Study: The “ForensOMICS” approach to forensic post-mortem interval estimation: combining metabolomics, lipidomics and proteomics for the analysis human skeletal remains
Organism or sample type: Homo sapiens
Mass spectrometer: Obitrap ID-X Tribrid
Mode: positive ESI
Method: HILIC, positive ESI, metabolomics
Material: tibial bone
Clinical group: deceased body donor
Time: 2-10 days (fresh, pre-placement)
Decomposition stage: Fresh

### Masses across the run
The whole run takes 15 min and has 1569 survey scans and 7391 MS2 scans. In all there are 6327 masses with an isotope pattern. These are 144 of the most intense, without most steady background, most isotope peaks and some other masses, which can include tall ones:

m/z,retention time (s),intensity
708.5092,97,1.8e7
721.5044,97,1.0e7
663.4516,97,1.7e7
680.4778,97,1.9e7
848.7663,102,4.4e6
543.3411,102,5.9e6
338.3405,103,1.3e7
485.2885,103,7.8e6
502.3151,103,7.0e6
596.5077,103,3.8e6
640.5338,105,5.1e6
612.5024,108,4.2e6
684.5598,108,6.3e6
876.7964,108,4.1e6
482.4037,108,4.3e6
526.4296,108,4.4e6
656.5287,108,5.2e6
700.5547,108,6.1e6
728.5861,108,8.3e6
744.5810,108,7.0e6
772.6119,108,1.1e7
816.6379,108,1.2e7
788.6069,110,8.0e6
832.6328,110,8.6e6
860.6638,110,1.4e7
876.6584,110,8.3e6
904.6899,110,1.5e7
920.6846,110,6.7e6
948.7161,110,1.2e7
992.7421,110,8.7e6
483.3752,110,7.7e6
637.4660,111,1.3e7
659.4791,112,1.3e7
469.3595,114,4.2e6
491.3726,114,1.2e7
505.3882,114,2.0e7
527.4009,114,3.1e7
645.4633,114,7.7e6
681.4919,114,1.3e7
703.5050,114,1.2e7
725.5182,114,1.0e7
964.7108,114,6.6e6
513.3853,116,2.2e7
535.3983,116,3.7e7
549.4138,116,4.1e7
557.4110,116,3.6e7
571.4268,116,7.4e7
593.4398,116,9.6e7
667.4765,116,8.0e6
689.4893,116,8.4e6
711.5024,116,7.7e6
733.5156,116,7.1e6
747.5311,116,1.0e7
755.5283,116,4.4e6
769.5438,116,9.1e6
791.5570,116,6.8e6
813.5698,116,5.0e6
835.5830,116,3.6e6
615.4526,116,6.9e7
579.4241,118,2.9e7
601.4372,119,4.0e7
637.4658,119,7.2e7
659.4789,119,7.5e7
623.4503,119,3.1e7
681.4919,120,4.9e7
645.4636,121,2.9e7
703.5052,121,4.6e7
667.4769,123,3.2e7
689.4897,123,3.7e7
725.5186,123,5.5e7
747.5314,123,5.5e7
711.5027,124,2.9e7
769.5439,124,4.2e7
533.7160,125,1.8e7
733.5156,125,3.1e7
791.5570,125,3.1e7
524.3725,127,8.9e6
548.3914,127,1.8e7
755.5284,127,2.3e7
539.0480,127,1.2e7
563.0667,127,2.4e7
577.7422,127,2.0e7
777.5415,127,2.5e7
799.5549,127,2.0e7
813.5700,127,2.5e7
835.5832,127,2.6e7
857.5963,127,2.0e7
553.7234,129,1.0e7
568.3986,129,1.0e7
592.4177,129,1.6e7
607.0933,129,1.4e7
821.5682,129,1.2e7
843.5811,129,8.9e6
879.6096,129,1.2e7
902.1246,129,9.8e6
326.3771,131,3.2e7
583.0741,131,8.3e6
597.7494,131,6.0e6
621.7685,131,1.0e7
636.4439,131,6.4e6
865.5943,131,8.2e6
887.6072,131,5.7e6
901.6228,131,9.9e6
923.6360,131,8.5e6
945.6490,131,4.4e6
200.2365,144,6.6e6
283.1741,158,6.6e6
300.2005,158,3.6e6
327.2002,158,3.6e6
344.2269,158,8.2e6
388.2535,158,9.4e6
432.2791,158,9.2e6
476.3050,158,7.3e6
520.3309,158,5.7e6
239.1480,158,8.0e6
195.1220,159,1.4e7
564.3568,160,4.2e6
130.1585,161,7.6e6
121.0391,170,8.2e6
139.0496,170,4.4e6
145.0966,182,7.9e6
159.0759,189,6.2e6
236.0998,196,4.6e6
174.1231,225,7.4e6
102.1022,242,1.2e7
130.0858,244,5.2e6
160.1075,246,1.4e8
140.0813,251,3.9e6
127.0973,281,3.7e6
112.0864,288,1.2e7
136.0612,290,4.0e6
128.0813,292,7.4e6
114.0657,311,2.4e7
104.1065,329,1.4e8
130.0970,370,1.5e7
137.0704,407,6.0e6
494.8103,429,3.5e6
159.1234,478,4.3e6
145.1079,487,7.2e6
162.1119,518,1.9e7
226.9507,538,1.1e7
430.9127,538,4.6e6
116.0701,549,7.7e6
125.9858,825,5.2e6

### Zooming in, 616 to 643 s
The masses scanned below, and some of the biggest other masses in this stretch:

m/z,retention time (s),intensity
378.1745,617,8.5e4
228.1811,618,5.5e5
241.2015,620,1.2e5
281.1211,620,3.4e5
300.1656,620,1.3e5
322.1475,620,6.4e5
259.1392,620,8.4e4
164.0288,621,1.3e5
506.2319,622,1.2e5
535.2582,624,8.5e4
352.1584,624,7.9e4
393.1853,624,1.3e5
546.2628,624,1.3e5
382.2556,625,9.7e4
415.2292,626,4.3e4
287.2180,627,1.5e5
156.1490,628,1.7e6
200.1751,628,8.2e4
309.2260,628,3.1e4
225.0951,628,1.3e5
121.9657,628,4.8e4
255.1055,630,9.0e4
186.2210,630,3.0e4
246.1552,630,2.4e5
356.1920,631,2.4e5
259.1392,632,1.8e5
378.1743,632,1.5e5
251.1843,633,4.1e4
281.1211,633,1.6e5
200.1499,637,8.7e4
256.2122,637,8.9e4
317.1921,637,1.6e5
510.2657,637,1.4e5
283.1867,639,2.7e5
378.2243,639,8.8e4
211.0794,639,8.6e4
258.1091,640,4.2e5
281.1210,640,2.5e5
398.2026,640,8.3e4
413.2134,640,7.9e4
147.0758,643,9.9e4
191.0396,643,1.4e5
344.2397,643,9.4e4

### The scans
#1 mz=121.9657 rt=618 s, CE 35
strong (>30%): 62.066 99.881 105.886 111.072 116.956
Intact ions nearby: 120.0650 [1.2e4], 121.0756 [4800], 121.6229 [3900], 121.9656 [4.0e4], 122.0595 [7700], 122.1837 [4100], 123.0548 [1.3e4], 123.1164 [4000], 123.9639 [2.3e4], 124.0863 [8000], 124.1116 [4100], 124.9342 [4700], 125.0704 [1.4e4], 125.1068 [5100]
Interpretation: Reads as inorganic or metal-containing ion. (p = 0.65)

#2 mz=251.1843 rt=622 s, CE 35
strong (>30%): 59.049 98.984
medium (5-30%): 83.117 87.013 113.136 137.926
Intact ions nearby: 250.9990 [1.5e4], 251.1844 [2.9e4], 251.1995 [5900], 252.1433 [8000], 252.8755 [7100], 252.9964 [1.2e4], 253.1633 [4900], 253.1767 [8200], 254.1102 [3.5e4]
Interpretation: Ion formula probably C12H27O5+. Some main peaks are unassigned, so the spectrum may be mixed.

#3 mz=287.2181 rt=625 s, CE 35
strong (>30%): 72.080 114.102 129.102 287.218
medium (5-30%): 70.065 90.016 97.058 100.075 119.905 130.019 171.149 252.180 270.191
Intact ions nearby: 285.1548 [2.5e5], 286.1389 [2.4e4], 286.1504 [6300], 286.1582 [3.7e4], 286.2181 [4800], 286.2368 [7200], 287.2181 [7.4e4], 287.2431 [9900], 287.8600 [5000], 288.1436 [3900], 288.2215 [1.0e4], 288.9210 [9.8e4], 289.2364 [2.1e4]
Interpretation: Likely formula C12H26N6O2 ([M+H]+, ion C12H27N6O2+). (p = 0.84). Likely class: Carboxylic acids and derivatives.
Annotated peaks: 70.065 C4H8N+; 72.080 C4H10N+; 100.075 C5H10NO+; 114.102 C5H12N3+; 129.102 C6H13N2O+; 171.149 C9H19N2O+; 252.180 C12H22N5O+; 270.191 C12H24N5O2+; 287.218 precursor
Structure candidates for C12H26N6O2 [M+H]+, most likely first: CC(C)C(NC(=O)CN)C(=O)NCCCCN=C(N)N (in silico) (0.19); something else (0.81)

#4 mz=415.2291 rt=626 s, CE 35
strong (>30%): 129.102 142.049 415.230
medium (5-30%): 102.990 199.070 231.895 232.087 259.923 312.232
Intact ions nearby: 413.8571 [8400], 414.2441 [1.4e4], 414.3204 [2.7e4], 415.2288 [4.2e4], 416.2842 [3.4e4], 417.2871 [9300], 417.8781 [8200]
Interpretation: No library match. No confident formula.

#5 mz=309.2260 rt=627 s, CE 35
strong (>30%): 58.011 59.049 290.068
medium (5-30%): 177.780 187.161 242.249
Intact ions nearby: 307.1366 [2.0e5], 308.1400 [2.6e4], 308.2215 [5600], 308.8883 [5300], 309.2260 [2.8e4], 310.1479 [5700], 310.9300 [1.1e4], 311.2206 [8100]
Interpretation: Ion formula probably C15H33O6+. A better scan would help confirm this. Some main peaks are unassigned, so the spectrum may be mixed.

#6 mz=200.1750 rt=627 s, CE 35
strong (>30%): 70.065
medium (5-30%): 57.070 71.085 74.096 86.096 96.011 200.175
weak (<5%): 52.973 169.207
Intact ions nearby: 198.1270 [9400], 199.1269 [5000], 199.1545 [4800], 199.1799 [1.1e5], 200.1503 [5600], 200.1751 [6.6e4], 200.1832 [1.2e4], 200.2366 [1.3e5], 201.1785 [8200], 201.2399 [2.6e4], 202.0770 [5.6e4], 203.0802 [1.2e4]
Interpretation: Likely formula C10H21N3O ([M+H]+, ion C10H22N3O+). (p = 0.89) Likely class: Carboxylic acids and derivatives. The spectrum may be mixed.
Annotated peaks: 57.070 C4H9+; 70.065 C4H8N+; 71.085 C5H11+; 74.096 C4H12N+; 86.096 C5H12N+; 200.175 precursor
Structure candidates for C10H21N3O [M+H]+, most likely first: N-(5-aminopentyl)pyrrolidine-2-carboxamide, NCCCCCNC(=O)C1CCCN1 (in silico) (0.20); something else (0.80)

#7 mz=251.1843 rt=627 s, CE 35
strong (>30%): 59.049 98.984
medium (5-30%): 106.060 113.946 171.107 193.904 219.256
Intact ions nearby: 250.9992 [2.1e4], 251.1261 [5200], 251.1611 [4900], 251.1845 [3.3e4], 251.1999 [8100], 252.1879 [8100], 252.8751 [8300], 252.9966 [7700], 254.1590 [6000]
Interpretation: Ion formula probably C12H27O5+. A better scan would help confirm this. Some main peaks are unassigned, so the spectrum may be mixed. The spectrum may be mixed.

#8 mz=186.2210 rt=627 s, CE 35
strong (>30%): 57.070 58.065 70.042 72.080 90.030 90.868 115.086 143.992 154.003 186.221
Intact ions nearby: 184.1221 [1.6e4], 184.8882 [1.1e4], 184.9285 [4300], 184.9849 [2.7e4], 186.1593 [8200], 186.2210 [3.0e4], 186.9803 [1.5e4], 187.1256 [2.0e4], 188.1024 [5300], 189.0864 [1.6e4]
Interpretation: Composition C12H28N+; not identified further. Some main peaks are unassigned, so the spectrum may be mixed.

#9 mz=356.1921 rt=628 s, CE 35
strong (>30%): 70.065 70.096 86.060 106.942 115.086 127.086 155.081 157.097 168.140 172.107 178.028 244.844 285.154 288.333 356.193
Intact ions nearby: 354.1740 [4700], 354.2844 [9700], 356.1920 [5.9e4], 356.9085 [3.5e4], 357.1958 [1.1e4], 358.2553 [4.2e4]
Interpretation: Likely formula C15H25N5O5 ([M+H]+, ion C15H26N5O5+). A better scan would help confirm this. (p = 0.90).
Annotated peaks: 70.065 C4H8N+; 86.060 C4H8NO+; 115.086 C5H11N2O+; 127.086 C6H11N2O+; 155.081 C7H11N2O2+; 157.097 C7H13N2O2+; 172.107 C7H14N3O2+; 285.154 C12H21N4O4+; 356.193 precursor

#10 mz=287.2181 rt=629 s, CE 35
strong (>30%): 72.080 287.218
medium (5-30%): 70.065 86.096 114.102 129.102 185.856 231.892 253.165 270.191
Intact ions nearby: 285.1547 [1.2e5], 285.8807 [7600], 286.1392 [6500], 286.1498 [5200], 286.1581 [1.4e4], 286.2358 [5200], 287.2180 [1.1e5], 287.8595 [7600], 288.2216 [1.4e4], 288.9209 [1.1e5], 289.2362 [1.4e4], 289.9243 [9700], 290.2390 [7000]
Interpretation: Likely formula C12H26N6O2 ([M+H]+, ion C12H27N6O2+). (p = 0.78).
Annotated peaks: 70.065 C4H8N+; 72.080 C4H10N+; 86.096 C5H12N+; 114.102 C5H12N3+; 129.102 C6H13N2O+; 270.191 C12H24N5O2+; 287.218 precursor

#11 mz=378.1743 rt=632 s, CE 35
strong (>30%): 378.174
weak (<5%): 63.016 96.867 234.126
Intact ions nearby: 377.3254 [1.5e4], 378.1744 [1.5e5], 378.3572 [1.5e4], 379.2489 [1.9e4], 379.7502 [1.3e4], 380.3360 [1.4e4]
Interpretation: Composition C15H25N5NaO5+; not identified further. Another ion of the same compound would help confirm this.

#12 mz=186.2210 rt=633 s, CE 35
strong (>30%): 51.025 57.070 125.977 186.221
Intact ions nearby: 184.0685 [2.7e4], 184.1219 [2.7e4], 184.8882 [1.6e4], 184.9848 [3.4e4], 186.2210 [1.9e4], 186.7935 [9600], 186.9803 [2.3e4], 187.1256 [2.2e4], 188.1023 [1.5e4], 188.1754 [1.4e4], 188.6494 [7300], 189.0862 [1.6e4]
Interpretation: Composition C12H28N+; not identified further.

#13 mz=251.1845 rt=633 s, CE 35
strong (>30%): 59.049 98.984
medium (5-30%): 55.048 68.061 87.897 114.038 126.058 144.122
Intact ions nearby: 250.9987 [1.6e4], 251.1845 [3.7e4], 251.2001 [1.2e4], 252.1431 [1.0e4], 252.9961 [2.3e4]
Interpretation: Composition C12H27O5+; not identified further. A better scan would help confirm this. Some main peaks are unassigned, so the spectrum may be mixed.

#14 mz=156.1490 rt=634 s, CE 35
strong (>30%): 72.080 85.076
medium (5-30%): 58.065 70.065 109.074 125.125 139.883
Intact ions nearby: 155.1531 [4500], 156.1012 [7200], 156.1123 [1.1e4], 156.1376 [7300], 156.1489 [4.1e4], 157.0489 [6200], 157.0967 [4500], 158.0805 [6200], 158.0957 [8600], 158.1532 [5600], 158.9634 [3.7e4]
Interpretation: Likely formula C8H17N3 ([M+H]+, ion C8H18N3+). (p = 0.89).
Annotated peaks: 58.065 C3H8N+; 70.065 C4H8N+; 72.080 C4H10N+; 85.076 C4H9N2+

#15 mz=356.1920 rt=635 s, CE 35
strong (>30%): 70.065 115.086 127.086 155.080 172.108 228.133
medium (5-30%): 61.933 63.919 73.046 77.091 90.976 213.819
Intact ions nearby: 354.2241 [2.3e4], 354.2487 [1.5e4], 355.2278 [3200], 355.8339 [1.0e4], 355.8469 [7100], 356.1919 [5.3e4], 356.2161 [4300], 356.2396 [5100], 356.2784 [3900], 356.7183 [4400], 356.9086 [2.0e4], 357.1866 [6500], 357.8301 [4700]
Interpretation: Likely formula C15H25N5O5 ([M+H]+, ion C15H26N5O5+). (p = 0.90). Likely class: Polypeptides. A better scan would help confirm this.
Annotated peaks: 70.065 C4H8N+; 115.086 C5H11N2O+; 127.086 C6H11N2O+; 155.080 C7H11N2O2+; 172.108 C7H14N3O2+; 228.133 C10H18N3O3+

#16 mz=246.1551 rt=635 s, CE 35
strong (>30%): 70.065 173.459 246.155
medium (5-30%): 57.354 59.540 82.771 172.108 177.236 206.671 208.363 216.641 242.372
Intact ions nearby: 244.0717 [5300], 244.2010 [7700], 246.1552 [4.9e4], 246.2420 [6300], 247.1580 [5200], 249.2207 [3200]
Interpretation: Composition C9H20N5O3+; not identified further. A better scan would help confirm this. Some main peaks are unassigned, so the spectrum may be mixed.

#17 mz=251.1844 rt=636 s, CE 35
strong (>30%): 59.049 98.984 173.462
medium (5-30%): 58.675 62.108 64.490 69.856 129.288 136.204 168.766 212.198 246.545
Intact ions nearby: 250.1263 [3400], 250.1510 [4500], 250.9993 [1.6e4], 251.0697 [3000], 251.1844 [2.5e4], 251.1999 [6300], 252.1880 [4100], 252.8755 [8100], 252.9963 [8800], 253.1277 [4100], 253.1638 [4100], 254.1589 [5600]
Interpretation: Ion formula probably C12H27O5+. Some main peaks are unassigned, so the spectrum may be mixed. The spectrum may be mixed.

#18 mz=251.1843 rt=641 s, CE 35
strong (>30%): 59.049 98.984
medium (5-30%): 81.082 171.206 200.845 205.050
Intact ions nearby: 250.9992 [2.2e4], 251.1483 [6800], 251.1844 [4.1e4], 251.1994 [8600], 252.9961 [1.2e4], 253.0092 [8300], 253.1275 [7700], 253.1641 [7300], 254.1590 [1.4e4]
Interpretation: Composition C12H27O5+; not identified further. A better scan would help confirm this. Some main peaks are unassigned, so the spectrum may be mixed.

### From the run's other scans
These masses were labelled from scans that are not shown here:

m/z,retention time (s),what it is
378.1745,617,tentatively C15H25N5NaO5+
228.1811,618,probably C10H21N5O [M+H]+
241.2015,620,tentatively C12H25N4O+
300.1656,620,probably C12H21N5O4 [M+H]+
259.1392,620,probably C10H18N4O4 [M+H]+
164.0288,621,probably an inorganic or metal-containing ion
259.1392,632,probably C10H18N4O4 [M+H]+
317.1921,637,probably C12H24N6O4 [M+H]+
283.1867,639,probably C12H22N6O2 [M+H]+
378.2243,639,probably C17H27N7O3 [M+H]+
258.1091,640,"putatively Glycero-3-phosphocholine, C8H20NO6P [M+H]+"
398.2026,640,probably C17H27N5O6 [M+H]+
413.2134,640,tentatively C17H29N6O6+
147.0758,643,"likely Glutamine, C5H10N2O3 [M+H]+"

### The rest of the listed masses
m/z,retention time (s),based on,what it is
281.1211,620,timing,probably [M+Na]+ of the molecule that gives 259.1392 (C10H18N4O4)
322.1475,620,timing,probably [M+Na]+ of the molecule that gives 300.1656 (C12H21N5O4)
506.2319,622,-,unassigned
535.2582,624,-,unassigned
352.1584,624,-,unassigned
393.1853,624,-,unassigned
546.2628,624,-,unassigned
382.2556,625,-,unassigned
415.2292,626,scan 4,unassigned
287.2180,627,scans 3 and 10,probably C12H26N6O2 [M+H]+
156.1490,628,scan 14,probably C8H17N3 [M+H]+
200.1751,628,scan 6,probably C10H21N3O [M+H]+ (the spectrum may be mixed)
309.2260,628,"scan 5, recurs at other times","tentatively C15H33O6+ (the spectrum may be mixed) (perhaps background, or a peak's tail)"
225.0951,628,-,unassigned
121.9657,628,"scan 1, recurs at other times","probably an inorganic or metal-containing ion (perhaps background, or a peak's tail)"
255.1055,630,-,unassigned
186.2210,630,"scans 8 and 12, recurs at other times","probably C12H28N+ (the spectrum may be mixed) (perhaps background, or a peak's tail)"
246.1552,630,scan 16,probably C9H20N5O3+ (the spectrum may be mixed)
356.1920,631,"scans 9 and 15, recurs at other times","probably C15H25N5O5 [M+H]+ (perhaps background, or a peak's tail)"
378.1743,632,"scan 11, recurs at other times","probably C15H25N5NaO5+ (perhaps background, or a peak's tail)"
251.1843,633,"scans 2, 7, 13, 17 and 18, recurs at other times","tentatively C12H27O5+ (the spectrum may be mixed) (perhaps background, or a peak's tail)"
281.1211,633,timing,probably [M+Na]+ of the molecule that gives 259.1392 (C10H18N4O4)
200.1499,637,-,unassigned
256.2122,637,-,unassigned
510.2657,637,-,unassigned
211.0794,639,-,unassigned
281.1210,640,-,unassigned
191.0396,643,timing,probably [M+2Na-H]+ of the molecule that gives 147.0758 (likely Glutamine)
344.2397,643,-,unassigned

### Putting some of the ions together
- At 620 s, 2 masses probably come from one molecule, C12H21N5O4: 300.1656 [M+H]+ and 322.1475 [M+Na]+.
- At 620 s, 2 masses probably come from one molecule, C10H18N4O4: 259.1392 [M+H]+ and 281.1211 [M+Na]+.
- At 632 s, 2 masses probably come from one molecule, C10H18N4O4: 259.1392 [M+H]+ and 281.1211 [M+Na]+.
- At 643 s, 2 masses probably come from one molecule, likely Glutamine (C5H10N2O3): 147.0758 [M+H]+ and 191.0396 [M+2Na-H]+.